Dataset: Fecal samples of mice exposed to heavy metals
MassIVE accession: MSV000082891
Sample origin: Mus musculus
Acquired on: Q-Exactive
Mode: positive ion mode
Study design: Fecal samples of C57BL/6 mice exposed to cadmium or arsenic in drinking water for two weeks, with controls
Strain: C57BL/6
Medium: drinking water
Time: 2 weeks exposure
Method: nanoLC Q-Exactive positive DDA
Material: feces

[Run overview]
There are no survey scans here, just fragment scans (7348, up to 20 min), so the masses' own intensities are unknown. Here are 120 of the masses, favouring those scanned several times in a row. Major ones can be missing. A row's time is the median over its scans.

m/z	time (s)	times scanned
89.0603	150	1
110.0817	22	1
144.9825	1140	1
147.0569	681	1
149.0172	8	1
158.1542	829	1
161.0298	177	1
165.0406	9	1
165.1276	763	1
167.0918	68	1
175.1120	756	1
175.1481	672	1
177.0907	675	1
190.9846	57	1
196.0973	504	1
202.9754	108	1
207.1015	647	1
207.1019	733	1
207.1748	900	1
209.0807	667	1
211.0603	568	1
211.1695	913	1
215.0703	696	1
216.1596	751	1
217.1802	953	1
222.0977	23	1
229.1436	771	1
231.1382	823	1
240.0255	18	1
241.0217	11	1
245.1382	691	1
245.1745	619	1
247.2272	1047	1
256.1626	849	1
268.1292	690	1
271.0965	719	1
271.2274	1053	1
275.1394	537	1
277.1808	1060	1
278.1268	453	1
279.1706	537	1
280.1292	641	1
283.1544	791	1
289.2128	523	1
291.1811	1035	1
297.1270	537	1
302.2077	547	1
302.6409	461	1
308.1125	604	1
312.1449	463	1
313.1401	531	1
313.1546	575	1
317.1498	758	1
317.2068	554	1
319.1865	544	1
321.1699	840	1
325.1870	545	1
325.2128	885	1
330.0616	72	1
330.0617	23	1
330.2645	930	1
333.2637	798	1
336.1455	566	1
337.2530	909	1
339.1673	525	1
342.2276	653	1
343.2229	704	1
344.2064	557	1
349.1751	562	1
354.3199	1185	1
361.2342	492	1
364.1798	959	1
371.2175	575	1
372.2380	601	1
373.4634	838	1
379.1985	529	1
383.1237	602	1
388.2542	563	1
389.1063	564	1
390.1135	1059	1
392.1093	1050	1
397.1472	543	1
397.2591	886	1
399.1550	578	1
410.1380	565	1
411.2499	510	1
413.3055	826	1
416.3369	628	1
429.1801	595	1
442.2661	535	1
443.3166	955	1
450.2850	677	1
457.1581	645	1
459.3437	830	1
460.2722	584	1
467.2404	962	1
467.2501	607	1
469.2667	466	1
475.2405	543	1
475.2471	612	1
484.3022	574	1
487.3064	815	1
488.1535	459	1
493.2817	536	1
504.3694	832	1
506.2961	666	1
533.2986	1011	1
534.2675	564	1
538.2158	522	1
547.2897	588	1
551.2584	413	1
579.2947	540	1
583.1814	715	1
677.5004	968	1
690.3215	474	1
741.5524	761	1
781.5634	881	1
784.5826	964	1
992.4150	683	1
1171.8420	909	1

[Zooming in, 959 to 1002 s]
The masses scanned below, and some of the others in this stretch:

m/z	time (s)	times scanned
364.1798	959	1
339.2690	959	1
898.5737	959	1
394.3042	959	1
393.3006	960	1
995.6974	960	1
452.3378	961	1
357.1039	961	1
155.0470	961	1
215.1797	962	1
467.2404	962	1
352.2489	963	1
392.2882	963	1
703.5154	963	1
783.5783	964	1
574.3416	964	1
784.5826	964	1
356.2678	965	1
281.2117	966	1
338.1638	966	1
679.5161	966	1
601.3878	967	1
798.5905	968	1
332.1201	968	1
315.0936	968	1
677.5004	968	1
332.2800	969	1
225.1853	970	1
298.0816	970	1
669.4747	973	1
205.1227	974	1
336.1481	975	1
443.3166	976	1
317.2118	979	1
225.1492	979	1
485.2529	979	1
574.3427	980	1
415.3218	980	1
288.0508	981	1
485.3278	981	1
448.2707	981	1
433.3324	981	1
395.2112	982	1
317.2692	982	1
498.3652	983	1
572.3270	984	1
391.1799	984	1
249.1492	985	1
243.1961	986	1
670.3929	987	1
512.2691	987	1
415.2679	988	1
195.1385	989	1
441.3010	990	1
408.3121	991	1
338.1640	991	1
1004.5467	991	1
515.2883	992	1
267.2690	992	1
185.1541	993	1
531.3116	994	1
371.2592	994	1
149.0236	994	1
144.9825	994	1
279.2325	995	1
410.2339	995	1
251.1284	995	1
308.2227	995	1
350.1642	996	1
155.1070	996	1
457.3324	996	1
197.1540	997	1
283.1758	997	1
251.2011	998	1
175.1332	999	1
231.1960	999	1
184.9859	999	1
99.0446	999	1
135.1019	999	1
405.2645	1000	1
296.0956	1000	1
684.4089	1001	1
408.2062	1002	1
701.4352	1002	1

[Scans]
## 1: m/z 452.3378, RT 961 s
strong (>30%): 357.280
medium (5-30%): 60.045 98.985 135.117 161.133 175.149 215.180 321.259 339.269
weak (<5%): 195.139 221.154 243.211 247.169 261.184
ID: Likely formula C26H42O5 ([M+NH4]+, ion C26H46NO5+). Class: Steroids and steroid derivatives.
Possible structures for C26H42O5 [M+NH4]+ (probability): 0.11 CC(=O)OC1CC2CC(O)CCC2(C)C2CCC3(C)C(C(C)CCC(=O)O)CCC3C12 | 0.10 CC(=O)OC1CCC2(C)C(CCC3C2CC(O)C2(C)C(C(C)CCC(=O)O)CCC32)C1 | 0.09 CC(=O)OC1CCC2(C)C(C1)CC(O)C1C2CCC2(C)C(C(C)CCC(=O)O)CCC12 | 0.05 CC(=O)OC1CC2C(CCC3CC(O)CCC32C)C2CCC(C(C)CCC(=O)O)C12C | 0.65 not listed
Peak formulas, by exact mass: 357.280: C24H37O2+ | 339.269: C24H35O+ | 321.259: C24H33+ | 247.169: C16H23O2+ | 243.211: C18H27+ | 221.154: C14H21O2+ | 215.180: C16H23+ | 195.139: C12H19O2+ | 175.149: C13H19+ | 161.133: C12H17+ | 135.117: C10H15+

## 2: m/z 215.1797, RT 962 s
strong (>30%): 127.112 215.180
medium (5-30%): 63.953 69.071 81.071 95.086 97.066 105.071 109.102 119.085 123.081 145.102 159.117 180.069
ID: Composition C16H23+; not identified further.

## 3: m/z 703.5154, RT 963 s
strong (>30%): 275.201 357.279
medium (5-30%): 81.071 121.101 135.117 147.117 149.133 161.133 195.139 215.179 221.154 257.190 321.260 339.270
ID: Tentative composition C42H71O8+.
Peak formulas, by exact mass: 357.279: C24H37O2+ | 339.270: C24H35O+ | 321.260: C24H33+ | 275.201: C18H27O2+ | 257.190: C18H25O+ | 221.154: C14H21O2+ | 215.179: C16H23+ | 195.139: C12H19O2+ | 161.133: C12H17+ | 149.133: C11H17+ | 147.117: C11H15+ | 135.117: C10H15+ | 121.101: C9H13+ | 81.071: C6H9+

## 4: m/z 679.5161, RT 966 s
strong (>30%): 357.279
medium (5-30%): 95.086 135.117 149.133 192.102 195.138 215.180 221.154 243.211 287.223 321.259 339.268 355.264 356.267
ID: Ranked ion formulas (unconfirmed): C40H71O8+, score 0.81. Top candidate: [M+H]+ of C40H70O8. If C40H71O8+: assigned ions: 357.279 C24H37O2+, 355.264 C24H35O2+, 339.268 C24H35O+, 321.259 C24H33+, 287.223 C16H31O4+, 243.211 C18H27+, 221.154 C14H21O2+, 215.180 C16H23+, 195.138 C12H19O2+, 149.133 C11H17+, 135.117 C10H15+, 95.086 C7H11+.

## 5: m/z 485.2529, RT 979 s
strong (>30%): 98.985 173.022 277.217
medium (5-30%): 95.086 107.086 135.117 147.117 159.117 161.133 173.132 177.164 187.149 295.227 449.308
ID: Ranked ion formulas (unconfirmed): C21H42O10P+, score 0.17. Small ions: 161.133 C12H17+, 159.117 C12H15+, 147.117 C11H15+, 135.117 C10H15+, 107.086 C8H11+, 95.086 C7H11+.

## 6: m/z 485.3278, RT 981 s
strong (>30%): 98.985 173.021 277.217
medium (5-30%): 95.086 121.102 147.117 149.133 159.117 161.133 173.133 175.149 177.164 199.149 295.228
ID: Tentative composition C30H45O5+. This ion alone may not settle the call.
Peak formulas, by exact mass: 295.228: C18H31O3+ | 277.217: C18H29O2+ | 199.149: C15H19+ | 177.164: C13H21+ | 175.149: C13H19+ | 173.133: C13H17+ | 161.133: C12H17+ | 159.117: C12H15+ | 149.133: C11H17+ | 147.117: C11H15+ | 121.102: C9H13+ | 95.086: C7H11+

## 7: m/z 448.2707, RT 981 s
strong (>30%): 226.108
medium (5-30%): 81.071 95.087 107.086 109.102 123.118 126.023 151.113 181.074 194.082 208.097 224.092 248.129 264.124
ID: Tentative composition C25H38NO6+.
Peak formulas, by exact mass: 264.124: C14H18NO4+ | 248.129: C14H18NO3+ | 226.108: C11H16NO4+ | 224.092: C11H14NO4+ | 208.097: C11H14NO3+ | 194.082: C10H12NO3+ | 181.074: C9H11NO3+• | 151.113: C10H15O+ | 123.118: C9H15+ | 109.102: C8H13+ | 107.086: C8H11+ | 95.087: C7H11+ | 81.071: C6H9+

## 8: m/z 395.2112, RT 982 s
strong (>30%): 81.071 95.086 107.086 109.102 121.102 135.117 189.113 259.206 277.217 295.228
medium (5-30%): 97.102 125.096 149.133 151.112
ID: Small ions: 149.133 C11H17+, 135.117 C10H15+, 121.102 C9H13+, 109.102 C8H13+, 107.086 C8H11+, 97.102 C7H13+, 95.086 C7H11+, 81.071 C6H9+.

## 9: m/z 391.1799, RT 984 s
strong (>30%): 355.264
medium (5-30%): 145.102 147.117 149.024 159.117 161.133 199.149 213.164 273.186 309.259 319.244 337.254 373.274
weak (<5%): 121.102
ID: Small ions: 161.133 C12H17+, 159.117 C12H15+, 147.117 C11H15+, 145.102 C11H13+.

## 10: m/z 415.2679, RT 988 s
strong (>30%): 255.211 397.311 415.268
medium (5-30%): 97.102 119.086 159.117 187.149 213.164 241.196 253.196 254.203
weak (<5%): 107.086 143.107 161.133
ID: Small ions: 161.133 C12H17+, 159.117 C12H15+, 119.086 C9H11+, 107.086 C8H11+, 97.102 C7H13+.

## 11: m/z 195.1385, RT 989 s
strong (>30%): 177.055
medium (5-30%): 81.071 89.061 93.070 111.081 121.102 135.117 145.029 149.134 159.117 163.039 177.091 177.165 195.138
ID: Likely formula C12H18O2 ([M+H]+, ion C12H19O2+). Some main peaks are unassigned, so the spectrum may be mixed.

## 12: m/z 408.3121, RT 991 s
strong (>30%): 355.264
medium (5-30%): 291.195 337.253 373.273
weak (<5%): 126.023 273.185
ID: Likely formula C24H38O4 ([M+NH4]+, ion C24H42NO4+).
Possible structures for C24H38O4 [M+NH4]+ (probability): 0.28 12alpha-hydroxy-3-oxo-5beta-cholan-24-oate, CC(CCC(=O)O)C1CCC2C3CCC4CC(=O)CCC4(C)C3CC(O)C12C | 0.21 7alpha-hydroxy-3-oxo-5beta-cholan-24-oate, CC(CCC(=O)O)C1CCC2C3C(O)CC4CC(=O)CCC4(C)C3CCC12C | 0.03 CC(CCC(=O)O)C1CCC2C3CC(=O)C4CC(O)CCC4(C)C3CCC12C | 0.48 not listed
Peak formulas, by exact mass: 355.264: C24H35O2+ | 337.253: C24H33O+

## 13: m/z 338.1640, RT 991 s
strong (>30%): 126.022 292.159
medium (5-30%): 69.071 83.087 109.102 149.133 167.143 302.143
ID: Likely formula C14H27NO6S ([M+H]+, ion C14H28NO6S+).
Peak formulas, by exact mass: 302.143: C14H24NO4S+ | 292.159: C13H26NO4S+ | 167.143: C11H19O+ | 149.133: C11H17+ | 126.022: C2H8NO3S+ | 109.102: C8H13+ | 83.087: C6H11+ | 69.071: C5H9+

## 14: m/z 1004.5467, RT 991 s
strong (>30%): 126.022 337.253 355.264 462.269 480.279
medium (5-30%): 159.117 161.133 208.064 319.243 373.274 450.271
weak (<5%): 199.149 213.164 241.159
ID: Small ions: 161.133 C12H17+, 159.117 C12H15+.

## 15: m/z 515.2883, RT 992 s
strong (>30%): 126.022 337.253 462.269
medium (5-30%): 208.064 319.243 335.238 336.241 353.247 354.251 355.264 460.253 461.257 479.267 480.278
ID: Tentative composition C26H44NO7S+. The selected precursor is its M+1 isotope peak.

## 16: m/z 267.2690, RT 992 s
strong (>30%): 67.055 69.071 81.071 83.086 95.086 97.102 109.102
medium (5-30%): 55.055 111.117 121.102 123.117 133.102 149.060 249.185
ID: Tentatively the lipid FOH 18:2 (C18H34O, [M+H]+).
Peak formulas, by exact mass: 123.117: C9H15+ | 121.102: C9H13+ | 111.117: C8H15+ | 109.102: C8H13+ | 97.102: C7H13+ | 95.086: C7H11+ | 83.086: C6H11+ | 81.071: C6H9+ | 69.071: C5H9+ | 67.055: C5H7+ | 55.055: C4H7+

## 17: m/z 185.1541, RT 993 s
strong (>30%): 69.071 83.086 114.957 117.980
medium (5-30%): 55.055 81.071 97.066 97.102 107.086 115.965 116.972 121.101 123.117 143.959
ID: Likely formula C11H20O2 ([M+H]+, ion C11H21O2+).
Peak formulas, by exact mass: 123.117: C9H15+ | 121.101: C9H13+ | 107.086: C8H11+ | 97.102: C7H13+ | 97.066: C6H9O+ | 83.086: C6H11+ | 81.071: C6H9+ | 69.071: C5H9+ | 55.055: C4H7+

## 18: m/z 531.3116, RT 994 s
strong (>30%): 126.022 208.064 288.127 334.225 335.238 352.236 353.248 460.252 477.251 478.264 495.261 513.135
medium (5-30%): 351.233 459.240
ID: Likely formula C26H43NO7S ([M+NH4]+, ion C26H47N2O7S+).
Possible structures for C26H43NO7S [M+NH4]+ (probability): 0.14 7-oxo-taurodeoxycholate, CC(CCC(=O)NCCS(=O)(=O)O)C1CCC2C3C(=O)CC4CC(O)CCC4(C)C3CC(O)C12C | 0.04 CC(CCC(=O)NCCS(=O)(=O)O)C1CCC2C3C(=CC(O)C12C)C1(C)CCC(O)CC1CC3O | 0.82 not listed
Peak formulas, by exact mass: 478.264: C26H40NO5S+ | 460.252: C26H38NO4S+ | 352.236: C16H34NO7+ | 334.225: C16H32NO6+ | 288.127: C13H22NO4S+ | 208.064: C7H14NO4S+ | 126.022: C2H8NO3S+

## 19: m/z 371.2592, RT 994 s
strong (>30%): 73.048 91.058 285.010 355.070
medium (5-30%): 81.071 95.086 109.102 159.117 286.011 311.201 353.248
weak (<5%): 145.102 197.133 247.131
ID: Likely siloxane background ion.

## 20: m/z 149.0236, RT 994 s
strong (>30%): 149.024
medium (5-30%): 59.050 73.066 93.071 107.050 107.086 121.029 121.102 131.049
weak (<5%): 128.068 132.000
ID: Tentative composition C8H5O3+. This spectrum alone may not be enough to confirm it.

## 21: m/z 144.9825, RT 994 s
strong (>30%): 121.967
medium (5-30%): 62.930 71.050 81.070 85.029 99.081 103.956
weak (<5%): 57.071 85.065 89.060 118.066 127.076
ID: Unassigned.

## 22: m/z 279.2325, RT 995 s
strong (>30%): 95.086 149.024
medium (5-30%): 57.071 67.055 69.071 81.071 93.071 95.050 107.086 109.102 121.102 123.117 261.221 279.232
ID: Composition C18H31O2+; not identified further.
Peak formulas, by exact mass: 279.232: C18H31O2+ (precursor) | 261.221: C18H29O+ | 123.117: C9H15+ | 121.102: C9H13+ | 109.102: C8H13+ | 107.086: C8H11+ | 95.086: C7H11+ | 95.050: C6H7O+ | 93.071: C7H9+ | 81.071: C6H9+ | 69.071: C5H9+ | 67.055: C5H7+ | 57.071: C4H9+

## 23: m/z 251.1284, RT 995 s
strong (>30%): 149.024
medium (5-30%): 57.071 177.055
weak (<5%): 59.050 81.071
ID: Likely formula C14H18O4 ([M+H]+, ion C14H19O4+).
Possible structures for C14H18O4 [M+H]+ (probability): 0.07 2-O-butyl 1-O-ethyl benzene-1,2-dicarboxylate, CCCCOC(=O)c1ccccc1C(=O)OCC | 0.04 1-O-ethyl 2-O-(2-methylpropyl) benzene-1,2-dicarboxylate, CCOC(=O)c1ccccc1C(=O)OCC(C)C | 0.89 not listed
Peak formulas, by exact mass: 177.055: C10H9O3+ | 149.024: C8H5O3+ | 81.071: C6H9+ | 59.050: C3H7O+ | 57.071: C4H9+

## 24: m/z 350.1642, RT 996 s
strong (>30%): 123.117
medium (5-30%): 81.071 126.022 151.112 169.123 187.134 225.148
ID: Ranked ion formulas (unconfirmed): C15H28NO6S+, score 0.66. Top candidate: [M+H]+ of C15H27NO6S. If C15H28NO6S+: peaks explained: 225.148 C13H21O3+, 187.134 C10H19O3+, 169.123 C10H17O2+, 151.112 C10H15O+, 126.022 C2H8NO3S+, 123.117 C9H15+, 81.071 C6H9+.

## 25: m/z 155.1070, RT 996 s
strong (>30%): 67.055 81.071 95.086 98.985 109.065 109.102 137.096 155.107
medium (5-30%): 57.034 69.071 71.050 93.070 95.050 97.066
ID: Likely formula C9H14O2 ([M+H]+, ion C9H15O2+).
Peak formulas, by exact mass: 155.107: C9H15O2+ (precursor) | 137.096: C9H13O+ | 109.102: C8H13+ | 109.065: C7H9O+ | 97.066: C6H9O+ | 95.086: C7H11+ | 95.050: C6H7O+ | 93.070: C7H9+ | 81.071: C6H9+ | 71.050: C4H7O+ | 69.071: C5H9+ | 67.055: C5H7+ | 57.034: C3H5O+

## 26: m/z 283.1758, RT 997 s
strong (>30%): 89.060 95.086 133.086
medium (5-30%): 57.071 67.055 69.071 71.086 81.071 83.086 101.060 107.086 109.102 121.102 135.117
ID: Likely Hexaethylene glycol, OCCOCCOCCOCCOCCOCCO (C12H26O7, [M+H]+). Class: Organooxygen compounds.
Possible structures for C12H26O7 [M+H]+ (probability): 0.88 Hexaethylene glycol, OCCOCCOCCOCCOCCOCCO | 0.12 not listed
Peak formulas, by exact mass: 135.117: C10H15+ | 133.086: C6H13O3+ (piece *CCOCCOCCO) | 121.102: C9H13+ | 109.102: C8H13+ | 107.086: C8H11+ | 101.060: C5H9O2+ | 95.086: C7H11+ | 89.060: C4H9O2+ (piece *CCOCCO) | 83.086: C6H11+ | 81.071: C6H9+ | 71.086: C5H11+ | 69.071: C5H9+ | 67.055: C5H7+ | 57.071: C4H9+

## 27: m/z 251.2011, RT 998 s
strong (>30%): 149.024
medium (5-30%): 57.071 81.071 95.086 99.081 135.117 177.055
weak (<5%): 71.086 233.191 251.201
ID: Tentative composition C16H27O2+. Some main peaks are unassigned, so the spectrum may be mixed.

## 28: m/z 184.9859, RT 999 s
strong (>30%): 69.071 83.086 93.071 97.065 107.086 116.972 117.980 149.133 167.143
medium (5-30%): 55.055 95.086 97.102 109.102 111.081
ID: No annotation.

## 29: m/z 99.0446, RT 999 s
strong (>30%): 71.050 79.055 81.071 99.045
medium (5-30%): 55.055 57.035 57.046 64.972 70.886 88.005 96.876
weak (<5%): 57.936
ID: Likely formula C5H6O2 ([M+H]+, ion C5H7O2+).

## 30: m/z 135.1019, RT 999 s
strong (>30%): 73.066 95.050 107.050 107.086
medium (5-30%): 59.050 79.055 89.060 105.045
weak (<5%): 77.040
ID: Composition C6H15O3+; not identified further.

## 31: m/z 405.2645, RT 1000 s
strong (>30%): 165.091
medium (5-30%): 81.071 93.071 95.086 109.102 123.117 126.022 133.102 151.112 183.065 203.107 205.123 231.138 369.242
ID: Likely formula C24H36O5 ([M+H]+, ion C24H37O5+).
Peak formulas, by exact mass: 369.242: C24H33O3+ | 231.138: C15H19O2+ | 205.123: C13H17O2+ | 203.107: C13H15O2+ | 183.065: C9H11O4+ | 165.091: C10H13O2+ | 151.112: C10H15O+ | 133.102: C10H13+ | 123.117: C9H15+ | 109.102: C8H13+ | 95.086: C7H11+ | 93.071: C7H9+ | 81.071: C6H9+

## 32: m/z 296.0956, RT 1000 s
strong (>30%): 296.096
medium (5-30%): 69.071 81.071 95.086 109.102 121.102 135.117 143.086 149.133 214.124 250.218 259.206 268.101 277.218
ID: Ranked ion formulas (unconfirmed): C14H18NO4S+, score 0.77; C16H20Cl2N+, score 0.09. Top candidate: [M+H]+ of C14H17NO4S. If C14H18NO4S+: assigned product ions: 268.101 C13H18NO3S+, 214.124 C14H16NO+, 149.133 C11H17+, 143.086 C11H11+, 135.117 C10H15+, 121.102 C9H13+, 109.102 C8H13+, 95.086 C7H11+, 81.071 C6H9+, 69.071 C5H9+. Losses from the precursor: CO to 268.101.

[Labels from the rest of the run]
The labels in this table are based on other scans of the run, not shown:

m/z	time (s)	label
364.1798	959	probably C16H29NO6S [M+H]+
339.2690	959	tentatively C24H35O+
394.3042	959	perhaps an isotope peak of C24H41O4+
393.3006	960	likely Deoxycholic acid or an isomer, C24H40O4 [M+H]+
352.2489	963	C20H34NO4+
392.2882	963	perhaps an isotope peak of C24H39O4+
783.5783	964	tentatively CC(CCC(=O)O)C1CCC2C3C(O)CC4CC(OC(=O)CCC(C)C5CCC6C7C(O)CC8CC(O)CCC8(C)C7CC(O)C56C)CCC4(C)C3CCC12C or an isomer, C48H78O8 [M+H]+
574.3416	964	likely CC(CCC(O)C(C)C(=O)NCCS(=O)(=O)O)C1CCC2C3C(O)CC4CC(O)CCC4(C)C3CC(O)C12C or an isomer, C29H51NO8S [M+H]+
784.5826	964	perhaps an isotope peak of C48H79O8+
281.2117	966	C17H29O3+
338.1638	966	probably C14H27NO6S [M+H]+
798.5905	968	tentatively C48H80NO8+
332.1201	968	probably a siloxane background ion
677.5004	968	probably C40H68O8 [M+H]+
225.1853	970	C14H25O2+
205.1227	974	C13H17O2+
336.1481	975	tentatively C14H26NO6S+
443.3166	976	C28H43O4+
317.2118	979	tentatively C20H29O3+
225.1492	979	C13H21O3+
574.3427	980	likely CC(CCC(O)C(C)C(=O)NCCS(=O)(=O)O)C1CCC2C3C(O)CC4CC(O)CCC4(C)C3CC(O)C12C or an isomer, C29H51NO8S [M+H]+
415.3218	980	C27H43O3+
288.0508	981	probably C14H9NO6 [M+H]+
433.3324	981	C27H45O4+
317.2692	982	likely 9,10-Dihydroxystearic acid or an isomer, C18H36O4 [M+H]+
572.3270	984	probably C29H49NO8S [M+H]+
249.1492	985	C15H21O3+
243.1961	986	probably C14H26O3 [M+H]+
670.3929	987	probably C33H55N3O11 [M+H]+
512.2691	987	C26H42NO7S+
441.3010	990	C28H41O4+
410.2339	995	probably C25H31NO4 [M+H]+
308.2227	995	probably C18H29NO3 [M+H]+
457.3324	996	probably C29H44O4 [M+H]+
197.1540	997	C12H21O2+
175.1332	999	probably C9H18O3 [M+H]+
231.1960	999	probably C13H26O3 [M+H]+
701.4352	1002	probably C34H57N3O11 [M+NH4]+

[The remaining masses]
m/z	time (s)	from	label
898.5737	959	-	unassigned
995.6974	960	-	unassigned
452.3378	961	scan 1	probably C26H42O5 [M+NH4]+
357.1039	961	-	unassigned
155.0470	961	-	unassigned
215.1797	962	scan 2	probably C16H23+
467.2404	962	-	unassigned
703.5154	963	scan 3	tentatively C42H71O8+
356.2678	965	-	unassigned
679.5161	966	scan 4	unassigned
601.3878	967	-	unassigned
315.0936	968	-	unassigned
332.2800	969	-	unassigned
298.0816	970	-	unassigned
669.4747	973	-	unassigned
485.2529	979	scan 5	unassigned
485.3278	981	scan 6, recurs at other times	tentatively C30H45O5+ (perhaps background, or a peak's tail)
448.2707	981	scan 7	tentatively C25H38NO6+
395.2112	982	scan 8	unassigned
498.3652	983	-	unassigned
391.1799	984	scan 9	unassigned
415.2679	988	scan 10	unassigned
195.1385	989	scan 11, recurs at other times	probably C12H18O2 [M+H]+ (the spectrum may be mixed) (perhaps background, or a peak's tail)
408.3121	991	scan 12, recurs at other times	probably C24H38O4 [M+NH4]+ (perhaps background, or a peak's tail)
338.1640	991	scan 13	probably C14H27NO6S [M+H]+
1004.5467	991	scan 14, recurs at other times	unassigned (perhaps background, or a peak's tail)
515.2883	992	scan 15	perhaps an isotope peak of C26H44NO7S+
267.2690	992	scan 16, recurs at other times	tentatively FOH 18:2, C18H34O [M+H]+ (perhaps background, or a peak's tail)
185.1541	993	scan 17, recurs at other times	probably C11H20O2 [M+H]+ (perhaps background, or a peak's tail)
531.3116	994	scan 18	probably C26H43NO7S [M+NH4]+
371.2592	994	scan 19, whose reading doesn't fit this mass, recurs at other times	unassigned (perhaps background, or a peak's tail)
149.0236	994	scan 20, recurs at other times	tentatively C8H5O3+ (perhaps background, or a peak's tail)
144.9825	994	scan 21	unassigned
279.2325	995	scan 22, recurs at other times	C18H31O2+ (perhaps background, or a peak's tail)
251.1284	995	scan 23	probably C14H18O4 [M+H]+
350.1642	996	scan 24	unassigned
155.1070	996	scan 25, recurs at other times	probably C9H14O2 [M+H]+ (perhaps background, or a peak's tail)
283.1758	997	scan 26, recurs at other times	likely Hexaethylene glycol, C12H26O7 [M+H]+, usually a lab contaminant (perhaps background, or a peak's tail)
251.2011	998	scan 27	tentatively C16H27O2+ (the spectrum may be mixed)
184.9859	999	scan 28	unassigned
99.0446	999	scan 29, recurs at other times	probably C5H6O2 [M+H]+ (perhaps background, or a peak's tail)
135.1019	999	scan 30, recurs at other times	probably C6H15O3+ (perhaps background, or a peak's tail)
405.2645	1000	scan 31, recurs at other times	probably C24H36O5 [M+H]+ (perhaps background, or a peak's tail)
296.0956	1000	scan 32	unassigned
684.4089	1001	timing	probably [M+H]+ of the molecule that gives 701.4352 (C34H57N3O11)
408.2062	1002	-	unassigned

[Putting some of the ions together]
- At 1002 s, 2 masses probably come from one molecule, C34H57N3O11: 701.4352 [M+NH4]+ and 684.4089 [M+H]+.